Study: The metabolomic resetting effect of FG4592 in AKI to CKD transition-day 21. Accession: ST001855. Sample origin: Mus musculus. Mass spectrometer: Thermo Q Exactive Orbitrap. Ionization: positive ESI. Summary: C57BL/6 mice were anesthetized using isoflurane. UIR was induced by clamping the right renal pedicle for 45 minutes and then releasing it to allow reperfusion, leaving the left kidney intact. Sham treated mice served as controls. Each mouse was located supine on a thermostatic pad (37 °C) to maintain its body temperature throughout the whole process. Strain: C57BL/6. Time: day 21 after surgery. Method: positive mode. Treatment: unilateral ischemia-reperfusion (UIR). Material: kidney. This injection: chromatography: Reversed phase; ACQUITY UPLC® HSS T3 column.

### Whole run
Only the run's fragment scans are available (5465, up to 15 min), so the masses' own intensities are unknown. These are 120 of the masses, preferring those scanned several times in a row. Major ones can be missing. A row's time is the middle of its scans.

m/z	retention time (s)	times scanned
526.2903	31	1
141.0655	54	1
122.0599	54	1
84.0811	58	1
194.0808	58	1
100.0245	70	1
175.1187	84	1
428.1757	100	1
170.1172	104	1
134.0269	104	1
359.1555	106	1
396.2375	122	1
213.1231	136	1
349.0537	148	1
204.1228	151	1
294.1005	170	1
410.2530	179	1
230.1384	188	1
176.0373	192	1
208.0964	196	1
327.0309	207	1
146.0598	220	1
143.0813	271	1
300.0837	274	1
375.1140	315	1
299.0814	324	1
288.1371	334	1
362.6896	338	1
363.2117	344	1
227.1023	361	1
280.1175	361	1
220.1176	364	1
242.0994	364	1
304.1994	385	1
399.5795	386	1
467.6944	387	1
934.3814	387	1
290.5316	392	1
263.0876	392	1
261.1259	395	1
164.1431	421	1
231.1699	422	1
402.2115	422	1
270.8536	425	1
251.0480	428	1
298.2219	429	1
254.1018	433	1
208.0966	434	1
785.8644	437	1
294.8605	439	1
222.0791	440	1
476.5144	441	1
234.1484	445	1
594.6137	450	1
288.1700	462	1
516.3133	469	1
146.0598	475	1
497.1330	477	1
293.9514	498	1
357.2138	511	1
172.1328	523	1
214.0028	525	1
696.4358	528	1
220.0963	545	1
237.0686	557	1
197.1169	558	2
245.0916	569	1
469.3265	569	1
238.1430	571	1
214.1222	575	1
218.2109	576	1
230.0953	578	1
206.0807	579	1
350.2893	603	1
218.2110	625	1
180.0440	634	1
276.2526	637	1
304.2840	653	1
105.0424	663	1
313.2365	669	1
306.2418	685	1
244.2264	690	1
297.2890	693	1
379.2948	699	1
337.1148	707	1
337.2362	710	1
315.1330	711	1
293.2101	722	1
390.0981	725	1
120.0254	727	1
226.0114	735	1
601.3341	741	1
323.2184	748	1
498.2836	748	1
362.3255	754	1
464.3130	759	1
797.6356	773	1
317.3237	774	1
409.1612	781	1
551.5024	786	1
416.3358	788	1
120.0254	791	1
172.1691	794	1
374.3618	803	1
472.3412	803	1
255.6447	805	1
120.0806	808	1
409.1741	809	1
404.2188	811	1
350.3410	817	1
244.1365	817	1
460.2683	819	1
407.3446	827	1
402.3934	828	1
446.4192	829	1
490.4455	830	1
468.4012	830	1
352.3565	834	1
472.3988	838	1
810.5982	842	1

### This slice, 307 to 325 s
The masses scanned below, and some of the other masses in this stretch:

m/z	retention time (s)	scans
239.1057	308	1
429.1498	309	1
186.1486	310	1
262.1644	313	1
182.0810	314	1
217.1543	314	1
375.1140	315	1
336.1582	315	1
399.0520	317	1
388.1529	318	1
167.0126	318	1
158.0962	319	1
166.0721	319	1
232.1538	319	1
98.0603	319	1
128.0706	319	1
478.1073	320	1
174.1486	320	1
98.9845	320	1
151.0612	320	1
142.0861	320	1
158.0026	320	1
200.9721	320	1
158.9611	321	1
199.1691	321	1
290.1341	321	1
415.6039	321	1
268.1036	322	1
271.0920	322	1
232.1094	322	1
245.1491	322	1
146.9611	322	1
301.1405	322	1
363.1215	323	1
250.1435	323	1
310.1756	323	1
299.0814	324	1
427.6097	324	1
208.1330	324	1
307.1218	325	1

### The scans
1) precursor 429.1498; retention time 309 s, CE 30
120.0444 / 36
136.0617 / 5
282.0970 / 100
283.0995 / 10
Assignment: No confident formula. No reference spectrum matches.

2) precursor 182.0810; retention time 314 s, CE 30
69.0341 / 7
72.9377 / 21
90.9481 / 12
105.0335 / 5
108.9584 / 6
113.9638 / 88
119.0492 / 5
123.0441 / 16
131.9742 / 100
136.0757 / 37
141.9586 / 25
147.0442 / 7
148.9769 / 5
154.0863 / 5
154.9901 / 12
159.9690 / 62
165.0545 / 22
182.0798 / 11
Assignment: Losses from the precursor: NH3 to 165.0545, CH2O2 to 136.0757. Low-mass fragments fit 136.0757 C8H10NO+, 123.0441 C7H7O2+, 69.0341 C4H5O+. Possible markers: 136.0757 (tyrosine immonium). No confident formula. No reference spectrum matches.

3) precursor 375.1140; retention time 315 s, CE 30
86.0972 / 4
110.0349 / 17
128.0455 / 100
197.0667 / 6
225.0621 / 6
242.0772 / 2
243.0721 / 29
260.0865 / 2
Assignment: Likely Nc1c(C(=O)NC(CC(=O)O)C(=O)O)ncn1C1OC(CO)C(O)C1O (C13H18N4O9, [M+H]+). Confidence 0.73. Class: Purine nucleosides.
Candidates for C13H18N4O9 [M+H]+, with the chance of each: 73% Nc1c(C(=O)NC(CC(=O)O)C(=O)O)ncn1C1OC(CO)C(O)C1O | 27% other
Annotated peaks: 243.0721: C8H11N4O5+ | 225.0621: C8H9N4O4+ | 128.0455: C4H6N3O2+ | 110.0349: C4H4N3O+ | 86.0972: C5H12N+

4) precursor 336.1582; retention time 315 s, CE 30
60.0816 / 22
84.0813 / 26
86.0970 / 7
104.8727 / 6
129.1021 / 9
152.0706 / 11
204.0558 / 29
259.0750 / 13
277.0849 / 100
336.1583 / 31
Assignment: Losses from the precursor: C3H9N to 277.0849. Tentative formulas, best first: C13H26N3O5S+, score 0.68. The first would be C13H25N3O5S as [M+H]+. Under C13H26N3O5S+: peaks explained: 277.0849 C10H17N2O5S+, 259.0750 C10H15N2O4S+, 152.0706 C8H10NO2+, 129.1021 C6H13N2O+, 86.0970 C5H12N+, 84.0813 C5H10N+, 60.0816 C3H10N+. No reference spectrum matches.

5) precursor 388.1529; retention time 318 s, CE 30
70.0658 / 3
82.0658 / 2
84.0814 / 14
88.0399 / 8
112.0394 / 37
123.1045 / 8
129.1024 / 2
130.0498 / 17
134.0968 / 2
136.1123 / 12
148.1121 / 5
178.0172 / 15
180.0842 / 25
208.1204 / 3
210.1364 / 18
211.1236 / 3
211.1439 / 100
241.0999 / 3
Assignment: Tentative formulas, best first: C16H26N3O6S+, score 0.57. The first would be C16H25N3O6S as [M+H]+. Under C16H26N3O6S+: fragment formulas: 211.1439 C11H19N2O2+, 180.0842 C10H14NS+, 178.0172 C5H8NO4S+, 148.1121 C10H14N+, 136.1123 C9H14N+, 130.0498 C5H8NO3+, 112.0394 C5H6NO2+, 88.0399 C3H6NO2+, 84.0814 C5H10N+. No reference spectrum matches.

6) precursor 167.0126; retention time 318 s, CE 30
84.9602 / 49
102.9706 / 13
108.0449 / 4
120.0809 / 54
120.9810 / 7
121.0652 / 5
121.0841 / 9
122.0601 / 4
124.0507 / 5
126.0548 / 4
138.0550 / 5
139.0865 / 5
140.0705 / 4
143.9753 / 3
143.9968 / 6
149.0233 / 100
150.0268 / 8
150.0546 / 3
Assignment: No confident formula. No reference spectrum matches. The spectrum may be mixed.

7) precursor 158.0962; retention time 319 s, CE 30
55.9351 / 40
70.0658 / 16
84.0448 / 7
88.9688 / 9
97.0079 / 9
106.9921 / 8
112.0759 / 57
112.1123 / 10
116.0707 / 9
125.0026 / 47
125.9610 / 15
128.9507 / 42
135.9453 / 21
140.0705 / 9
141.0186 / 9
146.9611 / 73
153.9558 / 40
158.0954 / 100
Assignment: Low-mass fragments fit 70.0658 C4H8N+. Possible markers: 70.0658 (proline immonium). No confident formula. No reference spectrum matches. The spectrum may be mixed.

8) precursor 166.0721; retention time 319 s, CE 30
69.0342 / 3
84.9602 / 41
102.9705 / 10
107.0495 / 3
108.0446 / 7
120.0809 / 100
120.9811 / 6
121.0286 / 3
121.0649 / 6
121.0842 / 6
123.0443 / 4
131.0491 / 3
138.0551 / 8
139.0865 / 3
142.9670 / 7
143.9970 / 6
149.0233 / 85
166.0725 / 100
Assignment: Tentative composition C6H8N5O+. The call may need more than this one scan. Much of the strong signal is not assigned to this ion. The spectrum may be mixed.

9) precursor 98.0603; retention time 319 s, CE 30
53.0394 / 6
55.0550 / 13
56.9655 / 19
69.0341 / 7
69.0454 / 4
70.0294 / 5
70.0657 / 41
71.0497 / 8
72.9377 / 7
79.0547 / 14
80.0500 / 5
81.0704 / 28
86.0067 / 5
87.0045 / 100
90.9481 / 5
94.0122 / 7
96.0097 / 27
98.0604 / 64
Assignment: Tentative composition C5H8NO+. The call may need more than this one scan. Much of the strong signal is not assigned to this ion. The spectrum may be mixed.

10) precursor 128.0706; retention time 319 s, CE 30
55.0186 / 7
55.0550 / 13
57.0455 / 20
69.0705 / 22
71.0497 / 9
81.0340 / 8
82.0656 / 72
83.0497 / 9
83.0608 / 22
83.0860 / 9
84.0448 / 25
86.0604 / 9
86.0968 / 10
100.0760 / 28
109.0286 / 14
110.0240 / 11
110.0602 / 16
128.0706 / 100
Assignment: Tentative composition C6H10NO2+. Confidence 0.81.
Annotated peaks: 128.0706: C6H10NO2+ precursor | 110.0602: C6H8NO+ | 100.0760: C5H10NO+ | 86.0604: C4H8NO+ | 84.0448: C4H6NO+ | 83.0497: C5H7O+ | 82.0656: C5H8N+ | 81.0340: C5H5O+ | 71.0497: C4H7O+ | 69.0705: C5H9+ | 55.0550: C4H7+ | 55.0186: C3H3O+

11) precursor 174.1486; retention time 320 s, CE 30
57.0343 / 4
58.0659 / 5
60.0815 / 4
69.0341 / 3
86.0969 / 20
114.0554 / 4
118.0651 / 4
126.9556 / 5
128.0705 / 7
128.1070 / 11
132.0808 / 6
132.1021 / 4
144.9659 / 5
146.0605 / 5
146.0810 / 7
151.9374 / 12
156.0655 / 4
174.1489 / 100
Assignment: Composition C9H20NO2+; not identified further. The spectrum may be mixed.

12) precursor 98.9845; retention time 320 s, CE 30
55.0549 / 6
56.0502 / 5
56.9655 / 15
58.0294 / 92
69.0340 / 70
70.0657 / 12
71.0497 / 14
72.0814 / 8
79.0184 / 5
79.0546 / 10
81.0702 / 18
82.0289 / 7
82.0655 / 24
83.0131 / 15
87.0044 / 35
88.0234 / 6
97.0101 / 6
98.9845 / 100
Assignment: No confident formula. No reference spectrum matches. The spectrum may be mixed.

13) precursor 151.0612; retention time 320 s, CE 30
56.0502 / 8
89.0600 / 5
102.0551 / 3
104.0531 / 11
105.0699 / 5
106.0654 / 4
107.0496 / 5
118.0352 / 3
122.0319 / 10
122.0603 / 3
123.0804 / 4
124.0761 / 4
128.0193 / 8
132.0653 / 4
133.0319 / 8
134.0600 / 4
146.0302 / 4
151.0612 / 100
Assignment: Tentative composition C5H12NO2S+. The selected precursor is its M+1 isotope peak. The spectrum may be mixed.

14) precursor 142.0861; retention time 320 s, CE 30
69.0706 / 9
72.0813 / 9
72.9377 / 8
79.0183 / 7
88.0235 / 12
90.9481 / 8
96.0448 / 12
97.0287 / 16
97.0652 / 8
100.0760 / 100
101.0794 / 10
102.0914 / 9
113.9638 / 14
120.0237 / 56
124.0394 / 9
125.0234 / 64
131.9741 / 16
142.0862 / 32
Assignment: Composition C7H12NO2+; not identified further. The spectrum may be mixed.

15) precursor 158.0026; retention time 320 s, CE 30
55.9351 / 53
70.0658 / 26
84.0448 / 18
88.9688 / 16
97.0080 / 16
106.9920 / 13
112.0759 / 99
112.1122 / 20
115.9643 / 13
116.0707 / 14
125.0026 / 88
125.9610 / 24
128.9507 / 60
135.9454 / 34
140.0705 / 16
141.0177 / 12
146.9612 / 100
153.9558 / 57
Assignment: Likely iron adduct ion: FeC5H10O2+. Confidence 0.97. The spectrum may be mixed.

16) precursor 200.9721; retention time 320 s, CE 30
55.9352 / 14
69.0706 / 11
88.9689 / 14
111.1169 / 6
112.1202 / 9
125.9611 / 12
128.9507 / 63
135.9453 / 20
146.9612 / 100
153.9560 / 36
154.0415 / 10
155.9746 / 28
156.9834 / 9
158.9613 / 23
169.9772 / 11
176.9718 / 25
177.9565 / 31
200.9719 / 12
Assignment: Likely inorganic or metal-containing ion. Confidence 0.80.

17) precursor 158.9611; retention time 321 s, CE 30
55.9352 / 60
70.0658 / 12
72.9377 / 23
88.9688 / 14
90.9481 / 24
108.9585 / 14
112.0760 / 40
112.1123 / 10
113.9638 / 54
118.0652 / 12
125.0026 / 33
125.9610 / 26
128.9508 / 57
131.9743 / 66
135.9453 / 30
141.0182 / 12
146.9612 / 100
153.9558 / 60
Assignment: Likely inorganic or metal-containing ion. Confidence 0.80.

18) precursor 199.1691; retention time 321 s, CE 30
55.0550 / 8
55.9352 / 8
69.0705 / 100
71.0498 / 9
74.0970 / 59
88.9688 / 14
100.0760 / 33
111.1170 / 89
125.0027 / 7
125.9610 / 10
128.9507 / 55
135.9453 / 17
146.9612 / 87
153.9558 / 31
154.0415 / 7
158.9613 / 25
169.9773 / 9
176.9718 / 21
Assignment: Composition C12H23O2+; not identified further. Much of the strong signal is not assigned to this ion.

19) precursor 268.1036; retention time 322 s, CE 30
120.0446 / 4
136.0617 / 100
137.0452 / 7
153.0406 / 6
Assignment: Likely Adenosine, Nc1ncnc2c1ncn2C1OC(CO)C(O)C1O (C10H13N5O4, [M+H]+). Confidence 0.82. Class: Purine nucleosides.
Candidates for C10H13N5O4 [M+H]+, with the chance of each: 82% Adenosine, Nc1ncnc2c1ncn2C1OC(CO)C(O)C1O | 18% other
Annotated peaks: 153.0406: C5H5N4O2+ | 137.0452: C5H5N4O+ | 136.0617: C5H6N5+ protonated adenine | 120.0446: C7H6NO+

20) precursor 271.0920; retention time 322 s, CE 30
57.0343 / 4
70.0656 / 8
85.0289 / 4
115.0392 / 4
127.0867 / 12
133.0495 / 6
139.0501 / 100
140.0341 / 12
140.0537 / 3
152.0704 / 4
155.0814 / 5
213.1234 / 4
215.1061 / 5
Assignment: Likely formula C11H14N2O6 ([M+H]+, ion C11H15N2O6+). Confidence 0.77.
Candidates for C11H14N2O6 [M+H]+, with the chance of each: 13% 1 Beta-ribofuranosylpyridin-4-one 3-carboxamide, NC(=O)c1cn(C2OC(CO)C(O)C2O)ccc1=O | 87% other
Annotated peaks: 155.0814: C7H11N2O2+ | 152.0704: C8H10NO2+ | 140.0341: C6H6NO3+ | 139.0501: C6H7N2O2+ | 133.0495: C5H9O4+ | 127.0867: C6H11N2O+ | 85.0289: C4H5O2+ | 70.0656: C4H8N+

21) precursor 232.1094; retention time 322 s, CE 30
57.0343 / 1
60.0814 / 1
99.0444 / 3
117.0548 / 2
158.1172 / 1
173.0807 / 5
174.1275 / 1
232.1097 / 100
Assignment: Low-mass fragments fit 99.0444 C5H7O2+, 60.0814 C3H10N+. No confident formula. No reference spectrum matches.

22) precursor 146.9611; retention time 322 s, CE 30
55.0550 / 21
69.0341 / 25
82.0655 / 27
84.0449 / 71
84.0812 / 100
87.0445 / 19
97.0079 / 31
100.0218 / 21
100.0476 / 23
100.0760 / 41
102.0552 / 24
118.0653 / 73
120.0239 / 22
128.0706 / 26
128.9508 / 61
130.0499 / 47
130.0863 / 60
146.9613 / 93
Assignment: Losses from the precursor: H2O to 128.9508. No confident formula. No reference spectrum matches. The spectrum may be mixed.

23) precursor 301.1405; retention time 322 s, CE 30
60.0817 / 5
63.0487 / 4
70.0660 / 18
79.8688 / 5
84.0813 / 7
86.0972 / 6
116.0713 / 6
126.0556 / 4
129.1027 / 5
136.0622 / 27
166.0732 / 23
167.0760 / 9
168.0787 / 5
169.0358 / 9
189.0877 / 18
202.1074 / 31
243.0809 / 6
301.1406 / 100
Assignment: Low-mass fragments fit 136.0622 C5H6N5+, 129.1027 C6H13N2O+, 126.0556 C6H8NO2+, 116.0713 C5H10NO2+, 84.0813 C5H10N+. Possible markers: 136.0622 (protonated adenine), 84.0813 (lysine or pipecolate immonium). No confident formula. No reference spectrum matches.

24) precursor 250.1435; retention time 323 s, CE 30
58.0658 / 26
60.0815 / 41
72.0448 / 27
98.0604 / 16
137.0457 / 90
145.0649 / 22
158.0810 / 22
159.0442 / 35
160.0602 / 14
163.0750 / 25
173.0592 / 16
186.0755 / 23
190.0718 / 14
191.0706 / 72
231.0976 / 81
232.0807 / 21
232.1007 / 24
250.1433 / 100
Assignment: Losses from the precursor: C3H9N to 191.0706. Low-mass fragments fit 158.0810 C7H12NO3+, 98.0604 C5H8NO+, 72.0448 C3H6NO+. No confident formula. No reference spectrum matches.

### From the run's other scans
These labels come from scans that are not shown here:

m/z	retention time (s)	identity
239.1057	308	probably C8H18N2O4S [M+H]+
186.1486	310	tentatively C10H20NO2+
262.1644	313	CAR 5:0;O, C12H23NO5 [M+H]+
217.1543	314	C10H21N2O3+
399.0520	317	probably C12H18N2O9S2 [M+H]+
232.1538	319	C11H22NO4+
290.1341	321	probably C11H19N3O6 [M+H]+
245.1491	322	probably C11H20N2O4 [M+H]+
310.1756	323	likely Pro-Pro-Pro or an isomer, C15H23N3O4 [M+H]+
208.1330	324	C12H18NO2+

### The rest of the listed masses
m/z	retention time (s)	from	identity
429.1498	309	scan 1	unlabelled
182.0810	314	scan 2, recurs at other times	unlabelled (perhaps background, or a peak's tail)
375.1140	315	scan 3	likely Nc1c(C(=O)NC(CC(=O)O)C(=O)O)ncn1C1OC(CO)C(O)C1O, C13H18N4O9 [M+H]+
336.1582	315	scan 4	unlabelled
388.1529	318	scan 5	unlabelled
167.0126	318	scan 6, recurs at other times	unlabelled (perhaps background, or a peak's tail)
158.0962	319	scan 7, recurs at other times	unlabelled (perhaps background, or a peak's tail)
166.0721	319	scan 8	tentatively C6H8N5O+ (the spectrum may be mixed)
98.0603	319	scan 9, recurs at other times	tentatively C5H8NO+ (the spectrum may be mixed) (perhaps background, or a peak's tail)
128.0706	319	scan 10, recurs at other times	tentatively C6H10NO2+ (perhaps background, or a peak's tail)
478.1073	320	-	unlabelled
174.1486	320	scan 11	probably C9H20NO2+ (the spectrum may be mixed)
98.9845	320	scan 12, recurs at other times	unlabelled (perhaps background, or a peak's tail)
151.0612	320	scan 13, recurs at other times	perhaps an isotope peak of C5H12NO2S+ (perhaps background, or a peak's tail)
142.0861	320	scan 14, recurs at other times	probably C7H12NO2+ (the spectrum may be mixed) (perhaps background, or a peak's tail)
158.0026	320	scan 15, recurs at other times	probably an iron adduct ion (perhaps background, or a peak's tail)
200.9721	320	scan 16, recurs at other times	probably an inorganic or metal-containing ion (perhaps background, or a peak's tail)
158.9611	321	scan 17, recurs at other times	probably an inorganic or metal-containing ion (perhaps background, or a peak's tail)
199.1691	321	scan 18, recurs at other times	probably C12H23O2+ (the spectrum may be mixed) (perhaps background, or a peak's tail)
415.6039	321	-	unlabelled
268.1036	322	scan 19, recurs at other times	likely Adenosine, C10H13N5O4 [M+H]+ (perhaps background, or a peak's tail)
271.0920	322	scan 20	probably C11H14N2O6 [M+H]+
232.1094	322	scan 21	unlabelled
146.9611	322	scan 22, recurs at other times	unlabelled (perhaps background, or a peak's tail)
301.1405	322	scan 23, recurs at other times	unlabelled (perhaps background, or a peak's tail)
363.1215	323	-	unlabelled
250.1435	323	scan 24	unlabelled
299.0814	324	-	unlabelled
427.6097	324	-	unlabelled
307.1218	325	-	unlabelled